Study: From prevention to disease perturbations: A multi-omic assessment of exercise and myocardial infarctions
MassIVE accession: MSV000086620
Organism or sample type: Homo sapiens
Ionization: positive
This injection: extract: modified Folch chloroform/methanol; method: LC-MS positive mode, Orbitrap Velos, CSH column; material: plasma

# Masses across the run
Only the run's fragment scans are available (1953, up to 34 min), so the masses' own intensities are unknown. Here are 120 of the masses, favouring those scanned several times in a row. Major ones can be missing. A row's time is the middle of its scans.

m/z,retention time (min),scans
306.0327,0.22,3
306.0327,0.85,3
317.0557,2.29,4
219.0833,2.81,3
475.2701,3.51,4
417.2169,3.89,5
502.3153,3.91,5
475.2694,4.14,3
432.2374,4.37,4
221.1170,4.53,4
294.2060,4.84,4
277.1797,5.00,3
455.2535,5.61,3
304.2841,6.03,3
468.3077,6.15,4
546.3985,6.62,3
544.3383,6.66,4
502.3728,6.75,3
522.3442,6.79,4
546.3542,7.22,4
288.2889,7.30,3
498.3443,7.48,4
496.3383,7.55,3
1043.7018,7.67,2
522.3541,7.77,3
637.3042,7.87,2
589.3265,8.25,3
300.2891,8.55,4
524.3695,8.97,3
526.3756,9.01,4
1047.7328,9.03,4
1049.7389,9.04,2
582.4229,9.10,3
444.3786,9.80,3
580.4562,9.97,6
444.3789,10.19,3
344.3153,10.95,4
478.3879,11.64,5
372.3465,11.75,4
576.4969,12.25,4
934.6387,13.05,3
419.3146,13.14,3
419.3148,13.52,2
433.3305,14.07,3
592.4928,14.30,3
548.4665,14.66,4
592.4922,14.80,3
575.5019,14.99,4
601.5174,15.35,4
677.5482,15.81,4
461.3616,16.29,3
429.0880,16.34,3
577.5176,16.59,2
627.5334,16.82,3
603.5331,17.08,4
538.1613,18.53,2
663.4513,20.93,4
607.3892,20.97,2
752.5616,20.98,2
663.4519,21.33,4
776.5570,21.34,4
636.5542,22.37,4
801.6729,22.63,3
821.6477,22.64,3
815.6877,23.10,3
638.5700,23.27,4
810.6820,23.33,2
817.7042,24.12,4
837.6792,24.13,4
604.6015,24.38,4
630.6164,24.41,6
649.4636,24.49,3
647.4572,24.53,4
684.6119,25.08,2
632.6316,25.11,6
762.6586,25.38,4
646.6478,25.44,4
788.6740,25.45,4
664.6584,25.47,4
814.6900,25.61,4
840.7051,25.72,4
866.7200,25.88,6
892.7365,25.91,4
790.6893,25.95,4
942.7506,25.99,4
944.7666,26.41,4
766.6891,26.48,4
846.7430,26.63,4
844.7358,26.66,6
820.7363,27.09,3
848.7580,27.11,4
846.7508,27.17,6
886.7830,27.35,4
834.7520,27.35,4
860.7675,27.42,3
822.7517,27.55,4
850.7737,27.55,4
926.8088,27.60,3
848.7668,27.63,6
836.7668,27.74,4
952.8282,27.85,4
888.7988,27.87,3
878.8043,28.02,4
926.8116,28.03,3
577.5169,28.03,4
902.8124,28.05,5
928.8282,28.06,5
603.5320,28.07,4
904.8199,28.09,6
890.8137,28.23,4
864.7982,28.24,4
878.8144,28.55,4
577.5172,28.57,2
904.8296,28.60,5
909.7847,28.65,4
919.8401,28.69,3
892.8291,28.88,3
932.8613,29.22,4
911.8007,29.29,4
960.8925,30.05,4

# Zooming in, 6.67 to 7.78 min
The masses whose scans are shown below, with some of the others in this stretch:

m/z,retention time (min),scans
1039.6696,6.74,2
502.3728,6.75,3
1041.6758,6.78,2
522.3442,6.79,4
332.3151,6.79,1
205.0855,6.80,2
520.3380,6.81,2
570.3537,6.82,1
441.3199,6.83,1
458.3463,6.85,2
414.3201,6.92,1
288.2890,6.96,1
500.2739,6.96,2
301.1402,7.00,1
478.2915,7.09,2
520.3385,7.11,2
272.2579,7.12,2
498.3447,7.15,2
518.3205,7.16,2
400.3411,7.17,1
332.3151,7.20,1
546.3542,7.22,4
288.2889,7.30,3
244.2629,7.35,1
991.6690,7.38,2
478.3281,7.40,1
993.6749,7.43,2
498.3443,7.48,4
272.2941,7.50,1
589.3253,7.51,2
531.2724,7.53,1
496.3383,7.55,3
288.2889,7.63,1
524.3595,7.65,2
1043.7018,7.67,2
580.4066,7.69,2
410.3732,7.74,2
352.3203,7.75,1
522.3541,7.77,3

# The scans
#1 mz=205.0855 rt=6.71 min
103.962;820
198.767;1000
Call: Tentative composition C12H13O3+. A better scan would help confirm this.

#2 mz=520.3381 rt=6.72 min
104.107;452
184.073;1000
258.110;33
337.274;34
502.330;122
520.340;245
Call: lysophosphatidylcholine; LPC 18:2; C26H50NO7P; [M+H]+. The chain is known only by its carbons and double bonds.
Peak formulas, by exact mass: 104.107 C5H14NO+; 184.073 C5H15NO4P+; 502.330 C26H49NO6P+ loss of H2O; 520.340 C26H51NO7P+ precursor

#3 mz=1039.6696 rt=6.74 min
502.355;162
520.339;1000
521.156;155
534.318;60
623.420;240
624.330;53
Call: Appears at about the same time as scan 2, and the two masses fit one molecule, C26H50NO7P, as [M+H]+ there and [2M+H]+ here. The ion is then C52H101N2O14P2+.

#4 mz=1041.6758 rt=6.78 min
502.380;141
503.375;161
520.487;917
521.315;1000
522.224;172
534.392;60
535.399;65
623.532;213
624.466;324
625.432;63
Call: Tentative composition C52H101N2O14P2+. The selected precursor is its M+2 isotope peak.

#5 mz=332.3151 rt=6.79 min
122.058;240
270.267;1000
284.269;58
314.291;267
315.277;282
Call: Composition C19H42NO3+; not identified further. A better scan would help confirm this. Some main peaks are unassigned, so the spectrum may be mixed.

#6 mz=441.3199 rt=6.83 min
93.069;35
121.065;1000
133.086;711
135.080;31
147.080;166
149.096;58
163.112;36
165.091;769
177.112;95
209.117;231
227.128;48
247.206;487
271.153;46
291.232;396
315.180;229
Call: C25H45O6+; most likely C25H44O6 as [M+H]+. No structure assigned. Class: Benzene and substituted derivatives.
Candidates for C25H44O6 [M+H]+, with the chance of each: CCCCCCC(C)(C)c1ccc(OCCOCCOCCOCCOCCO)cc1, p=0.23; CCCCCCCCCc1ccc(OCCOCCOCCOCCOCCO)cc1, p=0.22; not listed, p=0.55
Peak formulas, by exact mass: 121.065 C8H9O+; 147.080 C10H11O+; 149.096 C10H13O+; 165.091 C10H13O2+; 209.117 C12H17O3+; 227.128 C12H19O4+; 247.206 C17H27O+; 271.153 C14H23O5+; 291.232 C19H31O2+; 315.180 C16H27O6+

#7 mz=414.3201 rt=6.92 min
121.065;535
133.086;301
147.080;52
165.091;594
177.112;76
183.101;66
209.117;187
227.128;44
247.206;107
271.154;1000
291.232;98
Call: C23H44NO5+; most likely C23H40O5 as [M+NH4]+. No structure assigned.
Peak formulas, by exact mass: 121.065 C8H9O+; 147.080 C10H11O+; 165.091 C10H13O2+; 183.101 C10H15O3+; 209.117 C12H17O3+; 227.128 C12H19O4+; 271.154 C14H23O5+

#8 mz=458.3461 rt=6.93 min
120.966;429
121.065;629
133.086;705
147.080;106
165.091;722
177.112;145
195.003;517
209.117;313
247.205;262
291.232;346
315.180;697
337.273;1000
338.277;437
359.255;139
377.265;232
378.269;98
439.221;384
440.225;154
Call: Comes out with scan 6, and the two masses fit one molecule, C25H44O6, as [M+H]+ there and [M+NH4]+ here. So this ion is probably C25H48NO6+.
Candidates for C25H44O6 [M+NH4]+, with the chance of each: CCCCCCCCCc1ccc(OCCOCCOCCOCCOCCO)cc1, p=0.20; CCCCCCC(C)(C)c1ccc(OCCOCCOCCOCCOCCO)cc1, p=0.05; not listed, p=0.75
Peak formulas, by exact mass: 121.065 C8H9O+; 147.080 C10H11O+; 165.091 C10H13O2+; 209.117 C12H17O3+; 247.205 C17H27O+; 315.180 C16H27O6+; 337.273 C21H37O3+

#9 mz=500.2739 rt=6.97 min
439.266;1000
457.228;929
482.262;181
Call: Composition C23H44NNaO7P+; not identified further. A better scan would help confirm this.

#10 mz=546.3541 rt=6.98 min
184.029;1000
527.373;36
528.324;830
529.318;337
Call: Tentative composition C28H53NO7P+. A better scan would help confirm this.

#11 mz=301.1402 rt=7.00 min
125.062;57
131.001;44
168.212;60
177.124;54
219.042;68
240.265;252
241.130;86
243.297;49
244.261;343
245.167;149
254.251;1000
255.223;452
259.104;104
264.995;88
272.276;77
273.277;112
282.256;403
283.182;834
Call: Tentative composition C16H22NaO4+.

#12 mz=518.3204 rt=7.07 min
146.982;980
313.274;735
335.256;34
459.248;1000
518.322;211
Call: Tentatively the lipid LPC 16:0 (C24H50NO7P, [M+Na]+).
Peak formulas, by exact mass: 146.982 C2H5NaO4P+; 313.274 C19H37O3+; 459.248 C21H41NaO7P+ loss of C3H9N; 518.322 C24H50NNaO7P+ precursor

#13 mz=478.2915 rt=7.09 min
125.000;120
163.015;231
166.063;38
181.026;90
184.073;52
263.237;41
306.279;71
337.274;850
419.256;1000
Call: Composition C23H45NO7P+; not identified further.
Peak formulas, by exact mass: 125.000 C2H6O4P+; 163.015 C5H8O4P+; 181.026 C5H10O5P+; 184.073 C5H15NO4P+; 263.237 C18H31O+; 306.279 C20H36NO+; 337.274 C21H37O3+; 419.256 C21H40O6P+ loss of C2H5NO

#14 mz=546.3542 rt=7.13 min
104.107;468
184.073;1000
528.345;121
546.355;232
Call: Lipid: LPC 20:3 (C28H52NO7P, [M+H]+). Double-bond position and branching are not determined.
Peak formulas, by exact mass: 104.107 C5H14NO+; 184.073 C5H15NO4P+; 528.345 C28H51NO6P+ loss of H2O; 546.355 C28H53NO7P+ precursor

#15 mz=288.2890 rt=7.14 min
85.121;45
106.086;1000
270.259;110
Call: Composition C17H38NO2+; not identified further.
Peak formulas, by exact mass: 106.086 C4H12NO2+

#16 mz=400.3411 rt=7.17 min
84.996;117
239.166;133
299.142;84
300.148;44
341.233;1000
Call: Tentative composition C23H46NO4+. A better scan would help confirm this. Some main peaks are unassigned, so the spectrum may be mixed.

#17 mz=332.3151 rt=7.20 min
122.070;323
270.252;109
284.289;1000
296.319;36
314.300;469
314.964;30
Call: Tentative composition C19H42NO3+. A better scan would help confirm this.

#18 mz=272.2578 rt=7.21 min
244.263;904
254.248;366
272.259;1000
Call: C16H34NO2+; most likely C16H33NO2 as [M+H]+. No structure assigned.
Peak formulas, by exact mass: 244.263 C15H34NO+ loss of CO; 254.248 C16H32NO+ loss of H2O; 272.259 C16H34NO2+ precursor

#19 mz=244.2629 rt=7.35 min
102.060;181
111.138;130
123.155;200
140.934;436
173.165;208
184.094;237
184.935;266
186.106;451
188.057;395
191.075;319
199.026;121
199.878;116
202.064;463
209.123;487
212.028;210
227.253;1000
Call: Tentative composition C15H34NO+. Some main peaks are unassigned, so the spectrum may be mixed.

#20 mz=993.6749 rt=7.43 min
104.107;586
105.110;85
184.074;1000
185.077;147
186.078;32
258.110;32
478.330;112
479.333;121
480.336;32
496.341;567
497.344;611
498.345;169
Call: Tentative composition C48H101N2O14P2+. The selected precursor is its M+2 isotope peak.

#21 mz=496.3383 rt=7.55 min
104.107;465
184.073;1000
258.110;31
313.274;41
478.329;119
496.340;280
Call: Level 3: LPC 16:0 | C24H50NO7P | [M+H]+. Branching and the place of the chain on the backbone are not determined.
Peak formulas, by exact mass: 104.107 C5H14NO+; 184.073 C5H15NO4P+; 313.274 C19H37O3+; 478.329 C24H49NO6P+ loss of H2O; 496.340 C24H51NO7P+ precursor

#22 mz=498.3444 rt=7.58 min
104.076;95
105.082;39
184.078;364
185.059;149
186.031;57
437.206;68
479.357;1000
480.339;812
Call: Tentative composition C24H51NO7P+. The selected precursor is its M+2 isotope peak.

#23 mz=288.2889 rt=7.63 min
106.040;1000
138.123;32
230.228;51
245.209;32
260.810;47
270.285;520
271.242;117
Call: Tentative composition C17H38NO2+.

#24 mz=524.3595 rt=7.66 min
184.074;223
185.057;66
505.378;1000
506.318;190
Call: Tentative composition C26H53NO7P+. The selected precursor is its M+2 isotope peak.

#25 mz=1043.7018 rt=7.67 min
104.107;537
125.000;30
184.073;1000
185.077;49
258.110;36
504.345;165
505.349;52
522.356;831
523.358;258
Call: Composition C52H105N2O14P2+; not identified further. Class: Glycerophospholipids.
Peak formulas, by exact mass: 104.107 C5H14NO+; 184.073 C5H15NO4P+

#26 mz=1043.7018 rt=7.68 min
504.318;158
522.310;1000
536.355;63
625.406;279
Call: Composition C52H105N2O14P2+; not identified further. A better scan would help confirm this. Some main peaks are unassigned, so the spectrum may be mixed.

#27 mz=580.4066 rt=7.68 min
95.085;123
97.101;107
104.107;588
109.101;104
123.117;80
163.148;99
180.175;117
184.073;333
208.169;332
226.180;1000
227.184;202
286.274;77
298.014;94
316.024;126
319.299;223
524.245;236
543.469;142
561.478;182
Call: Tentative composition C28H59N3O7P+. A better scan would help confirm this.
Peak formulas, by exact mass: 95.085 C7H11+; 97.101 C7H13+; 104.107 C5H14NO+; 109.101 C8H13+; 123.117 C9H15+; 163.148 C12H19+; 180.175 C12H22N+; 184.073 C5H15NO4P+; 208.169 C13H22NO+; 226.180 C13H24NO2+; 286.274 C17H36NO2+; 319.299 C22H39O+

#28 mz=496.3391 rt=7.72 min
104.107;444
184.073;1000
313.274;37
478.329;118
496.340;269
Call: LPC 16:0, C24H50NO7P, [M+H]+; lysophosphatidylcholine by its class-specific fragments. The spectrum gives chain length, not branching or attachment site.
Peak formulas, by exact mass: 104.107 C5H14NO+; 184.073 C5H15NO4P+; 478.329 C24H49NO6P+ loss of H2O; 496.340 C24H51NO7P+ precursor

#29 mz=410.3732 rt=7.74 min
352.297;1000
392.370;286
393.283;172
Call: Candidate ion formulas, none certain: C24H48N3O2+ 0.09.

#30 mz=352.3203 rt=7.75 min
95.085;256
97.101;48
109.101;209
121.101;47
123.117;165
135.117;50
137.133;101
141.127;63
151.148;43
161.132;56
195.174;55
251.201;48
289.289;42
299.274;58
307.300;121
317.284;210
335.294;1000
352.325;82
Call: Composition C22H42NO2+; not identified further.
Peak formulas, by exact mass: 95.085 C7H11+; 97.101 C7H13+; 109.101 C8H13+; 121.101 C9H13+; 123.117 C9H15+; 135.117 C10H15+; 137.133 C10H17+; 141.127 C9H17O+; 151.148 C11H19+; 161.132 C12H17+; 195.174 C13H23O+; 251.201 C16H27O2+; 289.289 C21H37+ loss of CH5NO2; 299.274 C22H35+ loss of 2 H2O + NH3; 307.300 C21H39O+ loss of CH3NO; 317.284 C22H37O+ loss of H2O + NH3; 335.294 C22H39O2+ loss of NH3

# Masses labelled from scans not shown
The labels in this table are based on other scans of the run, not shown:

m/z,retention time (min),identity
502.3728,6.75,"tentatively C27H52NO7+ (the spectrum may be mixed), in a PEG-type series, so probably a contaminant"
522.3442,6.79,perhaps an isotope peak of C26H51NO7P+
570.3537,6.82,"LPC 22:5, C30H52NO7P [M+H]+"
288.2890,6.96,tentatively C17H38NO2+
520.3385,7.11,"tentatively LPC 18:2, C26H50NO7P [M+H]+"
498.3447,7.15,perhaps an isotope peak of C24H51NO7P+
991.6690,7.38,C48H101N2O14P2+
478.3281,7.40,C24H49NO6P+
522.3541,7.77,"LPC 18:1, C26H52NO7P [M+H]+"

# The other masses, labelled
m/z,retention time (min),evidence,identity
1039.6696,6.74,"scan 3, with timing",probably [2M+H]+ of the molecule that gives 520.3380 (LPC 18:2)
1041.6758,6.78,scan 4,perhaps an isotope peak of C52H101N2O14P2+
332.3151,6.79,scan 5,probably C19H42NO3+ (the spectrum may be mixed)
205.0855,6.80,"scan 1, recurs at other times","tentatively C12H13O3+ (perhaps background, or a peak's tail)"
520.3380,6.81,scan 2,"LPC 18:2, C26H50NO7P [M+H]+"
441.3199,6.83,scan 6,probably C25H44O6 [M+H]+
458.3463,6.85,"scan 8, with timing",probably [M+NH4]+ of the molecule that gives 441.3199 (C25H44O6)
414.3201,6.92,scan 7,"probably C23H40O5 [M+NH4]+, in a PEG-type series, so probably a contaminant"
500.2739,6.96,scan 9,probably C23H44NNaO7P+
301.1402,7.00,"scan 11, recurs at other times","tentatively C16H22NaO4+ (perhaps background, or a peak's tail)"
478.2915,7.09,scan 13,C23H45NO7P+
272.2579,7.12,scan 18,probably C16H33NO2 [M+H]+
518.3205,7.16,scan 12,"tentatively LPC 16:0, C24H50NO7P [M+Na]+"
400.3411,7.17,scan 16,tentatively C23H46NO4+ (the spectrum may be mixed)
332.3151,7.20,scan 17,tentatively C19H42NO3+
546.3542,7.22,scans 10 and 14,"LPC 20:3, C28H52NO7P [M+H]+"
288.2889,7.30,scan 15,C17H38NO2+
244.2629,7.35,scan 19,tentatively C15H34NO+ (the spectrum may be mixed)
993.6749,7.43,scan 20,perhaps an isotope peak of C48H101N2O14P2+
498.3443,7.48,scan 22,perhaps an isotope peak of C24H51NO7P+
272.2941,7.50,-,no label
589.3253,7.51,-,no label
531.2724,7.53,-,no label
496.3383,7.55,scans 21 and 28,"LPC 16:0, C24H50NO7P [M+H]+"
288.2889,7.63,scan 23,tentatively C17H38NO2+
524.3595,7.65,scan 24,perhaps an isotope peak of C26H53NO7P+
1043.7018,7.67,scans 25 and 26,C52H105N2O14P2+
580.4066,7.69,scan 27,tentatively C28H59N3O7P+
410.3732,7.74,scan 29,no label
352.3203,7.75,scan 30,C22H42NO2+

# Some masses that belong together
- At 6.81 min, 2 masses probably come from one molecule, LPC 18:2 (C26H50NO7P): 520.3380 [M+H]+ and 1039.6696 [2M+H]+.
- At 6.83 min, 2 masses probably come from one molecule, C25H44O6: 441.3199 [M+H]+ and 458.3463 [M+NH4]+.